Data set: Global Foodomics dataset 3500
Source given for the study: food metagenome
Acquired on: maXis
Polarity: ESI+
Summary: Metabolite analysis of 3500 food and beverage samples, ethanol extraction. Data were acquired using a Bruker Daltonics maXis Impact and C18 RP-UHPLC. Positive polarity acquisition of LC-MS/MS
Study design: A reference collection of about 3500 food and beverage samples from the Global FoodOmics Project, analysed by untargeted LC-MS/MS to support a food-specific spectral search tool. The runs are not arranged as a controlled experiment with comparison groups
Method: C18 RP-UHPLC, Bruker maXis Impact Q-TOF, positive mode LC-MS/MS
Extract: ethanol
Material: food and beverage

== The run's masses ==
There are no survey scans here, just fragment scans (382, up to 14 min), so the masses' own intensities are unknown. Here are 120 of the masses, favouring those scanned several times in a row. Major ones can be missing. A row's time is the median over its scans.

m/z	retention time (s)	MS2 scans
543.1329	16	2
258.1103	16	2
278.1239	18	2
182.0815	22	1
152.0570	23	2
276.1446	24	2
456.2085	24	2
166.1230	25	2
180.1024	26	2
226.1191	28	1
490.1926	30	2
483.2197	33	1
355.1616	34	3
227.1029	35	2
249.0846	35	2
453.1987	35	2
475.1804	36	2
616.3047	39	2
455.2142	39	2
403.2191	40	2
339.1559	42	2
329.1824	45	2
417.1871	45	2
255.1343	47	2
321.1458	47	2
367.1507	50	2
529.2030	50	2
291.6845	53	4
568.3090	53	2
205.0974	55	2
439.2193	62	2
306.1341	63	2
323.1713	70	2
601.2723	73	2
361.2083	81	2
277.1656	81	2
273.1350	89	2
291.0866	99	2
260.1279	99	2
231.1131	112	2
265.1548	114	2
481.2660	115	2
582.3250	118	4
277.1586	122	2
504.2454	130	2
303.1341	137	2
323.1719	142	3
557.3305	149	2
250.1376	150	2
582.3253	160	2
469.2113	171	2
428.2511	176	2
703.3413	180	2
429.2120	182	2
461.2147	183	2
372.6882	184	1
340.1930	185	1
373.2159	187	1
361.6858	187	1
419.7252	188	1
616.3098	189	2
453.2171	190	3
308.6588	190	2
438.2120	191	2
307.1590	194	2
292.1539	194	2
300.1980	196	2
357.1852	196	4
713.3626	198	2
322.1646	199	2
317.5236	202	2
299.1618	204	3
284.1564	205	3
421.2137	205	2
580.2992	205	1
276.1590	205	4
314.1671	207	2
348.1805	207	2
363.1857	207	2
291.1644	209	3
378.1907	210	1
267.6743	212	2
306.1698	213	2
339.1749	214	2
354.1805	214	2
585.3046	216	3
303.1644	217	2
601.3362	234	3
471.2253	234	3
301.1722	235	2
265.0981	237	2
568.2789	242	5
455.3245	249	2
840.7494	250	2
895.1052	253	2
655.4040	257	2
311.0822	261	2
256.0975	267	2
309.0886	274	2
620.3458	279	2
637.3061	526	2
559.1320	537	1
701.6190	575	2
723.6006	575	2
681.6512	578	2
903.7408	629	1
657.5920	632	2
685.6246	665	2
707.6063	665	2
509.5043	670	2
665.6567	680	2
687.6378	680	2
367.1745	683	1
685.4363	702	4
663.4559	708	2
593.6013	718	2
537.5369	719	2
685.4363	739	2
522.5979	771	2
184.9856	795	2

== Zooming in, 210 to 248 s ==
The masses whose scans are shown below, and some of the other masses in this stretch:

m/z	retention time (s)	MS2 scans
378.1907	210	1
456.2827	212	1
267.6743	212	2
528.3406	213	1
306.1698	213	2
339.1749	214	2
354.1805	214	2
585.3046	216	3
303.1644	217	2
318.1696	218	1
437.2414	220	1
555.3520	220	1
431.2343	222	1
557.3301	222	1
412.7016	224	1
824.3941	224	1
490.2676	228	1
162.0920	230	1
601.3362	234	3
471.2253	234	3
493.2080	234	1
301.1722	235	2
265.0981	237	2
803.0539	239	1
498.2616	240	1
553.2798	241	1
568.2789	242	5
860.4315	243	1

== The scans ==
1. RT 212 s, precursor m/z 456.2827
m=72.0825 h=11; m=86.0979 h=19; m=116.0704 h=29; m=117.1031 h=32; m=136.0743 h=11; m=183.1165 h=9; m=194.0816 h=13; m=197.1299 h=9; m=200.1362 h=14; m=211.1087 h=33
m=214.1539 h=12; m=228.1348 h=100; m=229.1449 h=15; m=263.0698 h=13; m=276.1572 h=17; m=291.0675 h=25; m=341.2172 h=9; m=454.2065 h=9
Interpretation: Ion C21H38N5O6+, likely [M+H]+ of C21H37N5O6; structure open. Confidence 0.96.
Possible structures for C21H37N5O6 [M+H]+ (probability):
  CCC(C)C(NC(=O)C(CCC(N)=O)NC(=O)C(N)C(C)C)C(=O)N1CCCC1C(=O)O (in silico), p=8%
  CC(C)CC(NC(=O)C(CCC(N)=O)NC(=O)C(N)C(C)C)C(=O)N1CCCC1C(=O)O (in silico), p=5%
  other, p=87%
Peak formulas, by exact mass:
  116.0704 C5H10NO2+
  117.1031 C5H13N2O+
  183.1165 C14H15+
  194.0816 C10H12NO3+
  197.1299 C10H17N2O2+
  211.1087 C10H15N2O3+
  228.1348 C10H18N3O3+

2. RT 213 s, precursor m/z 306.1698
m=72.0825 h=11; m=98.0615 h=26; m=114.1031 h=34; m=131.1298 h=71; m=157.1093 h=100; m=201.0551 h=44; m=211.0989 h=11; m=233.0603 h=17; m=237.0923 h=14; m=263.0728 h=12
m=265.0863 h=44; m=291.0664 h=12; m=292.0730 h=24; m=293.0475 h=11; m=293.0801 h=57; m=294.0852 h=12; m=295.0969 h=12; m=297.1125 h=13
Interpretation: Fragments with one fitting formula: 131.1298 C5H15N4+, 114.1031 C5H12N3+. No confident formula. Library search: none.

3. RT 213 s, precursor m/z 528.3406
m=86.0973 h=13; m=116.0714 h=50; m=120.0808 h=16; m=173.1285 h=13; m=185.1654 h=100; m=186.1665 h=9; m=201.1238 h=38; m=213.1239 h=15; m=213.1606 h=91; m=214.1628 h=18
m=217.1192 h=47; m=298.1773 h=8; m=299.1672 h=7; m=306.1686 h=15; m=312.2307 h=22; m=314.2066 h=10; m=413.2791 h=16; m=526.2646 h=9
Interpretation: Fragments with one fitting formula: 120.0808 C8H10N+, 116.0714 C5H10NO2+. No confident formula. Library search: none.

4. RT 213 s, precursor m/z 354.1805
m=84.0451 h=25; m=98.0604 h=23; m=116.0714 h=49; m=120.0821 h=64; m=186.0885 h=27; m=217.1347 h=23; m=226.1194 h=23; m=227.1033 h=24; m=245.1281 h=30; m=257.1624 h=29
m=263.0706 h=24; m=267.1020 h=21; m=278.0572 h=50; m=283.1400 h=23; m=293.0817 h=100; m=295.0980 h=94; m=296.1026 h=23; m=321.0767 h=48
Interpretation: Fragments with one fitting formula: 116.0714 C5H10NO2+, 98.0604 C5H8NO+, 84.0451 C4H6NO+. No confident formula. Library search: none.

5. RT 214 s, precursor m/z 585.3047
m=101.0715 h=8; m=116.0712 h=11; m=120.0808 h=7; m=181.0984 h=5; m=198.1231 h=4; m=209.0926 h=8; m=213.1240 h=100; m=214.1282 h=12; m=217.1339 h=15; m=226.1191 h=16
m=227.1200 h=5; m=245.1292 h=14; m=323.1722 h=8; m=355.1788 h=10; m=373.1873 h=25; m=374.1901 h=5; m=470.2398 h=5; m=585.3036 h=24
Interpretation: Ion C29H41N6O7+, likely [M+H]+ of C29H40N6O7; structure open. Confidence 0.99. Class: Polypeptides.
Possible structures for C29H40N6O7 [M+H]+ (probability):
  NC(=O)CCC(NC(=O)C1CCCN1C(=O)C(N)Cc1ccccc1)C(=O)N1CCCC1C(=O)N1CCCC1C(=O)O (in silico), p=23%
  other, p=77%
Peak formulas, by exact mass:
  101.0715 C4H9N2O+
  116.0712 C5H10NO2+
  120.0808 C8H10N+
  181.0984 C9H13N2O2+
  209.0926 C10H13N2O3+
  213.1240 C10H17N2O3+
  217.1339 C13H17N2O+
  226.1191 C10H16N3O3+
  245.1292 C14H17N2O2+
  323.1722 C15H23N4O4+
  373.1873 C19H25N4O4+
  470.2398 C24H32N5O5+
  585.3036 precursor

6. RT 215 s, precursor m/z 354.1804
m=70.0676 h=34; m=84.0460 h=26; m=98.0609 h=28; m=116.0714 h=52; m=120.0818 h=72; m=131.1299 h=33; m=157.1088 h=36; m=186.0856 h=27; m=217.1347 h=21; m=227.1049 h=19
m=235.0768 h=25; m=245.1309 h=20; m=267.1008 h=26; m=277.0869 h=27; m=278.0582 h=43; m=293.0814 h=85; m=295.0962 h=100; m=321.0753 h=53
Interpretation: Fragments with one fitting formula: 157.1088 C6H13N4O+, 131.1299 C5H15N4+, 116.0714 C5H10NO2+, 98.0609 C5H8NO+. No confident formula. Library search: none.

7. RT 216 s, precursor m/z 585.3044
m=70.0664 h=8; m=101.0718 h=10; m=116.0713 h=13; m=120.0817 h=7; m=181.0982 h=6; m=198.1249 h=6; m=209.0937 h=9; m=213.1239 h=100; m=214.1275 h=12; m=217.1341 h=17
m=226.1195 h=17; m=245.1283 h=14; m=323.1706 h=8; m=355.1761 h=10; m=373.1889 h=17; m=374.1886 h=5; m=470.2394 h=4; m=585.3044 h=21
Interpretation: Ion C29H41N6O7+, likely [M+H]+ of C29H40N6O7; structure open. Confidence 0.99. Class: Polypeptides.
Possible structures for C29H40N6O7 [M+H]+ (probability):
  NC(=O)CCC(NC(=O)C1CCCN1C(=O)C(N)Cc1ccccc1)C(=O)N1CCCC1C(=O)N1CCCC1C(=O)O (in silico), p=23%
  other, p=77%
Peak formulas, by exact mass:
  101.0718 C4H9N2O+
  116.0713 C5H10NO2+
  120.0817 C8H10N+
  181.0982 C9H13N2O2+
  198.1249 C9H16N3O2+
  213.1239 C10H17N2O3+
  217.1341 C13H17N2O+
  226.1195 C10H16N3O3+
  245.1283 C14H17N2O2+
  373.1889 C19H25N4O4+
  585.3044 precursor

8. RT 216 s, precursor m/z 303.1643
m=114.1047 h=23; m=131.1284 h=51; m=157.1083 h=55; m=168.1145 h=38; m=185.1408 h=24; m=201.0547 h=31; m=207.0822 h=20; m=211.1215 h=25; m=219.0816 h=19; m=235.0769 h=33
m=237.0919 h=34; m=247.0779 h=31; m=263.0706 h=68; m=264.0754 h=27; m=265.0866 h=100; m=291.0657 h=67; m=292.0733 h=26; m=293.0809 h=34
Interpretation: Fragments with one fitting formula: 157.1083 C6H13N4O+. No confident formula. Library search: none.

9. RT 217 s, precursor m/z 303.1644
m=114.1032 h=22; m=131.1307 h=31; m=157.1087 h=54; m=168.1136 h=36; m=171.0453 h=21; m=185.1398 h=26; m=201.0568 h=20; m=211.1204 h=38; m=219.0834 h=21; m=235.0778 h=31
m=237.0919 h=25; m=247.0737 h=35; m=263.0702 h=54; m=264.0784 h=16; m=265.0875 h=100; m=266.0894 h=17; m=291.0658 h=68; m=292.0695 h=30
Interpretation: Fragments with one fitting formula: 114.1032 C5H12N3+. No confident formula. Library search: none.

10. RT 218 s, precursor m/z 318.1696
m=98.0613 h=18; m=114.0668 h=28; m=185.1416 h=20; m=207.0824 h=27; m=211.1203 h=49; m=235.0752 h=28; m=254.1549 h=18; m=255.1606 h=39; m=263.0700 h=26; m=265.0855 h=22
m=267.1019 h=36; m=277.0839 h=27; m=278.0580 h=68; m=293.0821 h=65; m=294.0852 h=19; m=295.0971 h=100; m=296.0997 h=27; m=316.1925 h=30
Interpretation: Precursor loses CH2O2 + H2O to 254.1549. Fragments with one fitting formula: 114.0668 C4H8N3O+. No confident formula. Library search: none.

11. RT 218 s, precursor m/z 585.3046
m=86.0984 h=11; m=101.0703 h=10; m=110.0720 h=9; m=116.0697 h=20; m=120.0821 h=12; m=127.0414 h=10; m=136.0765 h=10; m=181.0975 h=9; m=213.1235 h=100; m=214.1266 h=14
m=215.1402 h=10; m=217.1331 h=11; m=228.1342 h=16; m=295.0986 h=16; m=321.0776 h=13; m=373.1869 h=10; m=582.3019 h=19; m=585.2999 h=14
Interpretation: Ion C29H41N6O7+, likely [M+H]+ of C29H40N6O7; structure open. Confidence 0.91. Class: Polypeptides. A better scan would help confirm this.
Possible structures for C29H40N6O7 [M+H]+ (probability):
  NC(=O)CCC(NC(=O)C1CCCN1C(=O)C(N)Cc1ccccc1)C(=O)N1CCCC1C(=O)N1CCCC1C(=O)O (in silico), p=20%
  other, p=80%
Peak formulas, by exact mass:
  110.0720 C5H8N3+
  120.0821 C8H10N+
  127.0414 C9H5N+•
  136.0765 C8H10NO+
  181.0975 C9H13N2O2+
  213.1235 C10H17N2O3+
  215.1402 C10H19N2O3+
  228.1342 C10H18N3O3+
  295.0986 C19H11N4+
  373.1869 C19H25N4O4+
  585.2999 precursor

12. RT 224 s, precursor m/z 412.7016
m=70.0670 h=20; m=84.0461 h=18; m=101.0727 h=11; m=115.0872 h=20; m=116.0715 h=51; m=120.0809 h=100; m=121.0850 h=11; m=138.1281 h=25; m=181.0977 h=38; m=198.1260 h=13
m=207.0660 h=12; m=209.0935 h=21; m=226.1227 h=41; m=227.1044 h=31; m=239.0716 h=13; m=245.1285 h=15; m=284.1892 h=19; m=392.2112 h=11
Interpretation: Fragments with one fitting formula: 138.1281 C9H16N+, 120.0809 C8H10N+, 116.0715 C5H10NO2+, 115.0872 C5H11N2O+. No confident formula. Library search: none.

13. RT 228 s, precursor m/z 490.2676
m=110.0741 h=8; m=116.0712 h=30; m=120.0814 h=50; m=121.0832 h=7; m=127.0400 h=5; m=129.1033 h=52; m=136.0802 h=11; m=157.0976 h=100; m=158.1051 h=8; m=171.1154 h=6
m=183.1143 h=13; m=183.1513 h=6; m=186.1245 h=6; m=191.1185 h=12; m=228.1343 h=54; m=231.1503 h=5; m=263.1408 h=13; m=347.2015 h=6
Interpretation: Fragments with one fitting formula: 157.0976 C7H13N2O2+, 120.0814 C8H10N+, 116.0712 C5H10NO2+. No confident formula. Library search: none.

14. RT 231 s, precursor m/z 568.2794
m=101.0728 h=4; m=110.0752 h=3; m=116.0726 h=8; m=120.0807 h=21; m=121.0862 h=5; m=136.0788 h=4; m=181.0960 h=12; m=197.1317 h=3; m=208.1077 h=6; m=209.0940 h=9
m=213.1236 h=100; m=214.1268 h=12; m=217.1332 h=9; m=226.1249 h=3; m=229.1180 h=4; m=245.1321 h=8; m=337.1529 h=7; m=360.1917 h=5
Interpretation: Ion C29H38N5O7+, likely [M+H]+ of C29H37N5O7; structure open. Confidence 0.72.
Possible structures for C29H37N5O7 [M+H]+ (probability):
  O=C1CCC(C(=O)N2CCCC2C(=O)NC(Cc2ccccc2)C(=O)N2CCCC2C(=O)N2CCCC2C(=O)O)N1 (in silico), p=19%
  other, p=81%
Peak formulas, by exact mass:
  120.0807 C8H10N+
  181.0960 C7H11N5O+•
  208.1077 C10H14N3O2+
  213.1236 C10H17N2O3+
  217.1332 C13H17N2O+
  360.1917 C19H26N3O4+

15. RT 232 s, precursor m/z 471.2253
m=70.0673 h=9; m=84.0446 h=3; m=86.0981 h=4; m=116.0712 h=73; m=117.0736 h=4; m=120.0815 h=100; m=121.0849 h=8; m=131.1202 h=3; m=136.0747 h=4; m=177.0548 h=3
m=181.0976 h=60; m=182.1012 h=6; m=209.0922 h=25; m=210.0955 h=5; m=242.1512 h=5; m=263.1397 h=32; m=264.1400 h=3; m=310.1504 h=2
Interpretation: Ion C24H31N4O6+, likely [M+H]+ of C24H30N4O6; structure open. Confidence 0.98.
Peak formulas, by exact mass:
  116.0712 C5H10NO2+
  120.0815 C8H10N+
  181.0976 C9H13N2O2+
  209.0922 C10H13N2O3+
  242.1512 C11H20N3O3+
  263.1397 C14H19N2O3+

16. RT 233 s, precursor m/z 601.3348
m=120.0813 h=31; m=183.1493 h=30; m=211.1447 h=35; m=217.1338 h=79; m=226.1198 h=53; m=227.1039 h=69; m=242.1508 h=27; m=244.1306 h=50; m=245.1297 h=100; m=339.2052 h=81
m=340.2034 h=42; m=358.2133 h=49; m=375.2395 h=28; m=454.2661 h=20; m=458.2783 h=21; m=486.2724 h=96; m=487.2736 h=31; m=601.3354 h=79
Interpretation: Ion C30H45N6O7+, likely [M+H]+ of C30H44N6O7; structure open. Confidence 1.00. Class: Polypeptides.
Possible structures for C30H44N6O7 [M+H]+ (probability):
  CC(C)CC(NC(=O)C1CCCN1C(=O)C(N)Cc1ccccc1)C(=O)NC(CCC(N)=O)C(=O)N1CCCC1C(=O)O (in silico), p=13%
  other, p=87%
Peak formulas, by exact mass:
  120.0813 C8H10N+
  183.1493 C10H19N2O+
  211.1447 C11H19N2O2+
  217.1338 C13H17N2O+
  226.1198 C10H16N3O3+
  242.1508 C11H20N3O3+
  244.1306 C10H18N3O4+
  245.1297 C14H17N2O2+
  340.2034 C20H26N3O2+
  358.2133 C20H28N3O3+
  454.2661 C21H36N5O6+
  458.2783 C24H36N5O4+
  486.2724 C25H36N5O5+
  601.3354 precursor

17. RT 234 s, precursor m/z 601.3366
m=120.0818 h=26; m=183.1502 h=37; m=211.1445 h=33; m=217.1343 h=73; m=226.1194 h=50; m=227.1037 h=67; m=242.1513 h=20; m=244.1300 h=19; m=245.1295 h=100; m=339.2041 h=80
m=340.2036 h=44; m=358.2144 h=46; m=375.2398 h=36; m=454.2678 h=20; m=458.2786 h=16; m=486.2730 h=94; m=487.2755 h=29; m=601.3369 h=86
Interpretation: Ion C30H45N6O7+, likely [M+H]+ of C30H44N6O7; structure open. Confidence 1.00. Class: Polypeptides.
Possible structures for C30H44N6O7 [M+H]+ (probability):
  CC(C)CC(NC(=O)C1CCCN1C(=O)C(N)Cc1ccccc1)C(=O)NC(CCC(N)=O)C(=O)N1CCCC1C(=O)O (in silico), p=13%
  other, p=87%
Peak formulas, by exact mass:
  120.0818 C8H10N+
  183.1502 C10H19N2O+
  211.1445 C11H19N2O2+
  217.1343 C13H17N2O+
  226.1194 C10H16N3O3+
  242.1513 C11H20N3O3+
  244.1300 C10H18N3O4+
  245.1295 C14H17N2O2+
  339.2041 C16H27N4O4+
  340.2036 C20H26N3O2+
  358.2144 C20H28N3O3+
  454.2678 C21H36N5O6+
  486.2730 C25H36N5O5+
  601.3369 precursor

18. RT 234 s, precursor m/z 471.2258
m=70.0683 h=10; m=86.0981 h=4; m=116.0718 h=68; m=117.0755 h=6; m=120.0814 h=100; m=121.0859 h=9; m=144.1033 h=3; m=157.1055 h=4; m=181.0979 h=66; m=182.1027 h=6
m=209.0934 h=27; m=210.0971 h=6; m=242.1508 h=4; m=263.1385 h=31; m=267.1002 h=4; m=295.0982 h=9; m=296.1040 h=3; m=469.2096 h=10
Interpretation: Ion C24H31N4O6+, likely [M+H]+ of C24H30N4O6; structure open. Confidence 0.97.
Peak formulas, by exact mass:
  116.0718 C5H10NO2+
  120.0814 C8H10N+
  181.0979 C9H13N2O2+
  209.0934 C10H13N2O3+
  242.1508 C11H20N3O3+
  295.0982 C18H15O4+

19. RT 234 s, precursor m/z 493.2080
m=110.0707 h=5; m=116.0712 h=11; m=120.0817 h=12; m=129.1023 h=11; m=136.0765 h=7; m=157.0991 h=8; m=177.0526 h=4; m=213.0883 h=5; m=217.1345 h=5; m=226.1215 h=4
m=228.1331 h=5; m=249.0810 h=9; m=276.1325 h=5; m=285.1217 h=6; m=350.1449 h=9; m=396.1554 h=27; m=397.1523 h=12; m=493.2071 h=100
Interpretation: Appears at about the same time as scan 15, and the two masses fit one molecule, C24H30N4O6, as [M+H]+ there and [M+Na]+ here. The ion is then C24H30N4NaO6+.
Peak formulas, by exact mass:
  116.0712 C5H10NO2+
  120.0817 C8H10N+
  129.1023 C6H13N2O+
  136.0765 C8H10NO+
  177.0526 C8H10NaO3+
  217.1345 C13H17N2O+
  226.1215 C13H17NNaO+
  228.1331 C8H19N3NaO3+
  249.0810 C5H14N4NaO6+
  276.1325 C12H19N3NaO3+
  285.1217 C14H18N2NaO3+
  350.1449 C15H23N2NaO6+•
  493.2071 precursor

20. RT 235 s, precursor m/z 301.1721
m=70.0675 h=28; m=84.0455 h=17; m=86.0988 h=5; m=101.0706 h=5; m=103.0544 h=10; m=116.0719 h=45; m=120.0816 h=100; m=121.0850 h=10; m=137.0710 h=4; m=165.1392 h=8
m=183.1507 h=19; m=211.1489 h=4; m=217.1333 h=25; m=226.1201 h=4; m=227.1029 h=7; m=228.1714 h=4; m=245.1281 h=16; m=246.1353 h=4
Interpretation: Fragments with one fitting formula: 165.1392 C10H17N2+, 120.0816 C8H10N+, 103.0544 C8H7+, 101.0706 C4H9N2O+. No confident formula. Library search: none.

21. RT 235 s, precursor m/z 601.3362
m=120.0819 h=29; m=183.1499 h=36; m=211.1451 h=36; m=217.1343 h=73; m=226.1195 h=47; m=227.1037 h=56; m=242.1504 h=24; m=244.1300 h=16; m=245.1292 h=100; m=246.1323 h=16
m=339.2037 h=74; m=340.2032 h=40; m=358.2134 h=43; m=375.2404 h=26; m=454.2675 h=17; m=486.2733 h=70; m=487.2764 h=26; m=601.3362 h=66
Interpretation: Ion C30H45N6O7+, likely [M+H]+ of C30H44N6O7; structure open. Confidence 1.00. Class: Polypeptides.
Possible structures for C30H44N6O7 [M+H]+ (probability):
  CC(C)CC(NC(=O)C1CCCN1C(=O)C(N)Cc1ccccc1)C(=O)NC(CCC(N)=O)C(=O)N1CCCC1C(=O)O (in silico), p=13%
  other, p=87%
Peak formulas, by exact mass:
  120.0819 C8H10N+
  183.1499 C10H19N2O+
  211.1451 C11H19N2O2+
  217.1343 C13H17N2O+
  226.1195 C10H16N3O3+
  242.1504 C11H20N3O3+
  244.1300 C10H18N3O4+
  245.1292 C14H17N2O2+
  339.2037 C16H27N4O4+
  340.2032 C20H26N3O2+
  358.2134 C20H28N3O3+
  375.2404 C20H31N4O3+
  454.2675 C21H36N5O6+
  486.2733 C25H36N5O5+
  601.3362 precursor

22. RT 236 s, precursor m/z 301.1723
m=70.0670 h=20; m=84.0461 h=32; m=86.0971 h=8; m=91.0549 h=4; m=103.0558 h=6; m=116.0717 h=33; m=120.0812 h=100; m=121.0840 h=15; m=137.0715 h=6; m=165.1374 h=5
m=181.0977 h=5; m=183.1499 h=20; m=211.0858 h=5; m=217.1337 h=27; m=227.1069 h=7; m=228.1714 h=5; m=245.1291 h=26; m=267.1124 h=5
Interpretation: Fragments with one fitting formula: 120.0812 C8H10N+, 86.0971 C5H12N+. No confident formula. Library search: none.

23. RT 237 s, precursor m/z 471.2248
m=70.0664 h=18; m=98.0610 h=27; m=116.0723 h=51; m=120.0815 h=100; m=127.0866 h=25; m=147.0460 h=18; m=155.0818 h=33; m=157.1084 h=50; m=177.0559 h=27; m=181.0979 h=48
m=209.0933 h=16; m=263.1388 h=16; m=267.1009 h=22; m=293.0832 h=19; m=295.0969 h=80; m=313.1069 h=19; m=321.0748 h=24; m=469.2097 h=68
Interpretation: Ion C24H31N4O6+, likely [M+H]+ of C24H30N4O6; structure open. A better scan would help confirm this. Confidence 0.84.
Peak formulas, by exact mass:
  98.0610 C5H8NO+
  120.0815 C8H10N+
  127.0866 C6H11N2O+
  155.0818 C7H11N2O2+
  157.1084 C6H13N4O+
  177.0559 C10H9O3+
  181.0979 C9H13N2O2+
  209.0933 C10H13N2O3+
  263.1388 C14H19N2O3+
  267.1009 C15H13N3O2+•
  293.0832 C21H11NO+•
  295.0969 C18H15O4+

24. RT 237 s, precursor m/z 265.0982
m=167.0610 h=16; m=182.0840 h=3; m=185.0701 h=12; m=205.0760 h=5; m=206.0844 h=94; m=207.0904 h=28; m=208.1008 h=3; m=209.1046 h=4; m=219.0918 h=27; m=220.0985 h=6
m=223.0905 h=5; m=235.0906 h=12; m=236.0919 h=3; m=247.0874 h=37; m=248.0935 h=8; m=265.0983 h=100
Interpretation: Likely Perlolyrine, OCc1ccc(-c2nccc3c2[nH]c2ccccc23)o1 (C16H12N2O2, [M+H]+). Confidence 0.74.
Possible structures for C16H12N2O2 [M+H]+ (probability):
  Perlolyrine, OCc1ccc(-c2nccc3c2[nH]c2ccccc23)o1, p=74%
  other, p=26%
Peak formulas, by exact mass:
  167.0610 C11H7N2+ from *c1nccc2c1[nH]c1ccccc12
  205.0760 C14H9N2+ (C2H4O2 lost)
  206.0844 C14H10N2+•
  219.0918 C15H11N2+ (CH2O2 lost)
  247.0874 C16H11N2O+ (H2O lost)
  265.0983 precursor

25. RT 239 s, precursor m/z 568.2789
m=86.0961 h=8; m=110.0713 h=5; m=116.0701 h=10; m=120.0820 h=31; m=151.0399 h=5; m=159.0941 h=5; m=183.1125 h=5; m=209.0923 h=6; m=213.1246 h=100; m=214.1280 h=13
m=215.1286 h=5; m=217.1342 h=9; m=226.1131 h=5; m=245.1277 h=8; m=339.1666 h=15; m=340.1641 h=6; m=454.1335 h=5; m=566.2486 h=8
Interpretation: Ion C29H38N5O7+, likely [M+H]+ of C29H37N5O7; structure open. Confidence 0.71.
Possible structures for C29H37N5O7 [M+H]+ (probability):
  O=C1CCC(C(=O)N2CCCC2C(=O)NC(Cc2ccccc2)C(=O)N2CCCC2C(=O)N2CCCC2C(=O)O)N1 (in silico), p=19%
  other, p=81%
Peak formulas, by exact mass:
  86.0961 C5H12N+
  110.0713 C5H8N3+
  116.0701 C5H10NO2+
  120.0820 C8H10N+
  151.0399 C8H7O3+
  183.1125 C9H15N2O2+
  209.0923 C10H13N2O3+
  213.1246 C10H17N2O3+
  217.1342 C13H17N2O+
  339.1666 C15H23N4O5+

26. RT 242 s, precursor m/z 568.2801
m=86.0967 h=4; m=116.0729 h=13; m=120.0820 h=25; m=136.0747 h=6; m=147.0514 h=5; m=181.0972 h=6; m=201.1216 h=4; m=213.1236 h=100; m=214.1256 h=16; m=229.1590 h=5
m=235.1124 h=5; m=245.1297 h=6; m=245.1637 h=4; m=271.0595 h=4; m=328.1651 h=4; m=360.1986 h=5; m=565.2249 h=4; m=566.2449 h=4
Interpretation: Ion C29H38N5O7+, likely [M+H]+ of C29H37N5O7; structure open. Confidence 0.72.
Possible structures for C29H37N5O7 [M+H]+ (probability):
  O=C1CCC(C(=O)N2CCCC2C(=O)NC(Cc2ccccc2)C(=O)N2CCCC2C(=O)N2CCCC2C(=O)O)N1 (in silico), p=19%
  other, p=81%
Peak formulas, by exact mass:
  120.0820 C8H10N+
  181.0972 C9H13N2O2+
  213.1236 C10H17N2O3+
  229.1590 C16H21O+
  235.1124 C17H15O+
  245.1297 C14H17N2O2+

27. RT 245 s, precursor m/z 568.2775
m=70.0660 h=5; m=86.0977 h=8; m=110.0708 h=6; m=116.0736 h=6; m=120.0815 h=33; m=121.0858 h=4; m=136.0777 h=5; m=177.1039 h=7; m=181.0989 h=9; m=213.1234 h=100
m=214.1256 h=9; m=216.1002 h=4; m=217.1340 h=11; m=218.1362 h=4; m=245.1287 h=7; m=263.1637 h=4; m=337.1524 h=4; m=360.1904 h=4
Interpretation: Ion C29H38N5O7+, likely [M+H]+ of C29H37N5O7; structure open. Confidence 0.73.
Possible structures for C29H37N5O7 [M+H]+ (probability):
  O=C1CCC(C(=O)N2CCCC2C(=O)NC(Cc2ccccc2)C(=O)N2CCCC2C(=O)N2CCCC2C(=O)O)N1 (in silico), p=19%
  other, p=81%
Peak formulas, by exact mass:
  70.0660 C4H8N+
  110.0708 C5H8N3+
  120.0815 C8H10N+
  213.1234 C10H17N2O3+
  217.1340 C13H17N2O+
  245.1287 C14H17N2O2+

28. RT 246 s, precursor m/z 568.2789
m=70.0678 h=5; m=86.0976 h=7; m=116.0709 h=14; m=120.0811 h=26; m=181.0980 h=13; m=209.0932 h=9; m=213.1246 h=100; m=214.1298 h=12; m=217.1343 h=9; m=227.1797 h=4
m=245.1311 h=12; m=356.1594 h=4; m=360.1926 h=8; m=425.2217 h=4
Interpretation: Ion C29H38N5O7+, likely [M+H]+ of C29H37N5O7; structure open. Confidence 0.74.
Possible structures for C29H37N5O7 [M+H]+ (probability):
  O=C1CCC(C(=O)N2CCCC2C(=O)NC(Cc2ccccc2)C(=O)N2CCCC2C(=O)N2CCCC2C(=O)O)N1 (in silico), p=19%
  other, p=81%
Peak formulas, by exact mass:
  86.0976 C5H12N+
  116.0709 C5H10NO2+
  120.0811 C8H10N+
  181.0980 C9H13N2O2+
  209.0932 C10H13N2O3+
  213.1246 C10H17N2O3+
  217.1343 C13H17N2O+
  227.1797 C17H23+
  360.1926 C19H26N3O4+

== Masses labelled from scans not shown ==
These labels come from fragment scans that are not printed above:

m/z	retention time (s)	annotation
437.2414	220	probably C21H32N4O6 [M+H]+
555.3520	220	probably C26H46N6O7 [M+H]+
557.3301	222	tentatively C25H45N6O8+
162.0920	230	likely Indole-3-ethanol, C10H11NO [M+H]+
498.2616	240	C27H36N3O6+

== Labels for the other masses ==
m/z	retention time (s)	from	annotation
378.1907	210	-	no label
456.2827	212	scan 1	probably C21H37N5O6 [M+H]+
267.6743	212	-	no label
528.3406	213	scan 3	no label
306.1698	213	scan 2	no label
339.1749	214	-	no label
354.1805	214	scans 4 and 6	no label
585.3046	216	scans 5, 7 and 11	probably C29H40N6O7 [M+H]+
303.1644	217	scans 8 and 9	no label
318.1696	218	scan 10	no label
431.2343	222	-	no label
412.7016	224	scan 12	no label
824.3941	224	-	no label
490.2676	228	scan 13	no label
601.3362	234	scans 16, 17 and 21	probably C30H44N6O7 [M+H]+
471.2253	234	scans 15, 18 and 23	probably C24H30N4O6 [M+H]+
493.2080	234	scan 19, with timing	probably [M+Na]+ of the molecule that gives 471.2253 (C24H30N4O6)
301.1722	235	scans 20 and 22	no label
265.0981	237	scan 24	likely Perlolyrine, C16H12N2O2 [M+H]+
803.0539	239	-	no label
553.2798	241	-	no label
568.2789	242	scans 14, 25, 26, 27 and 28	probably C29H37N5O7 [M+H]+
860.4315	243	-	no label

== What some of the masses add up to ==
- At 234 s, 2 masses probably come from one molecule, C24H30N4O6: 471.2253 [M+H]+ and 493.2080 [M+Na]+.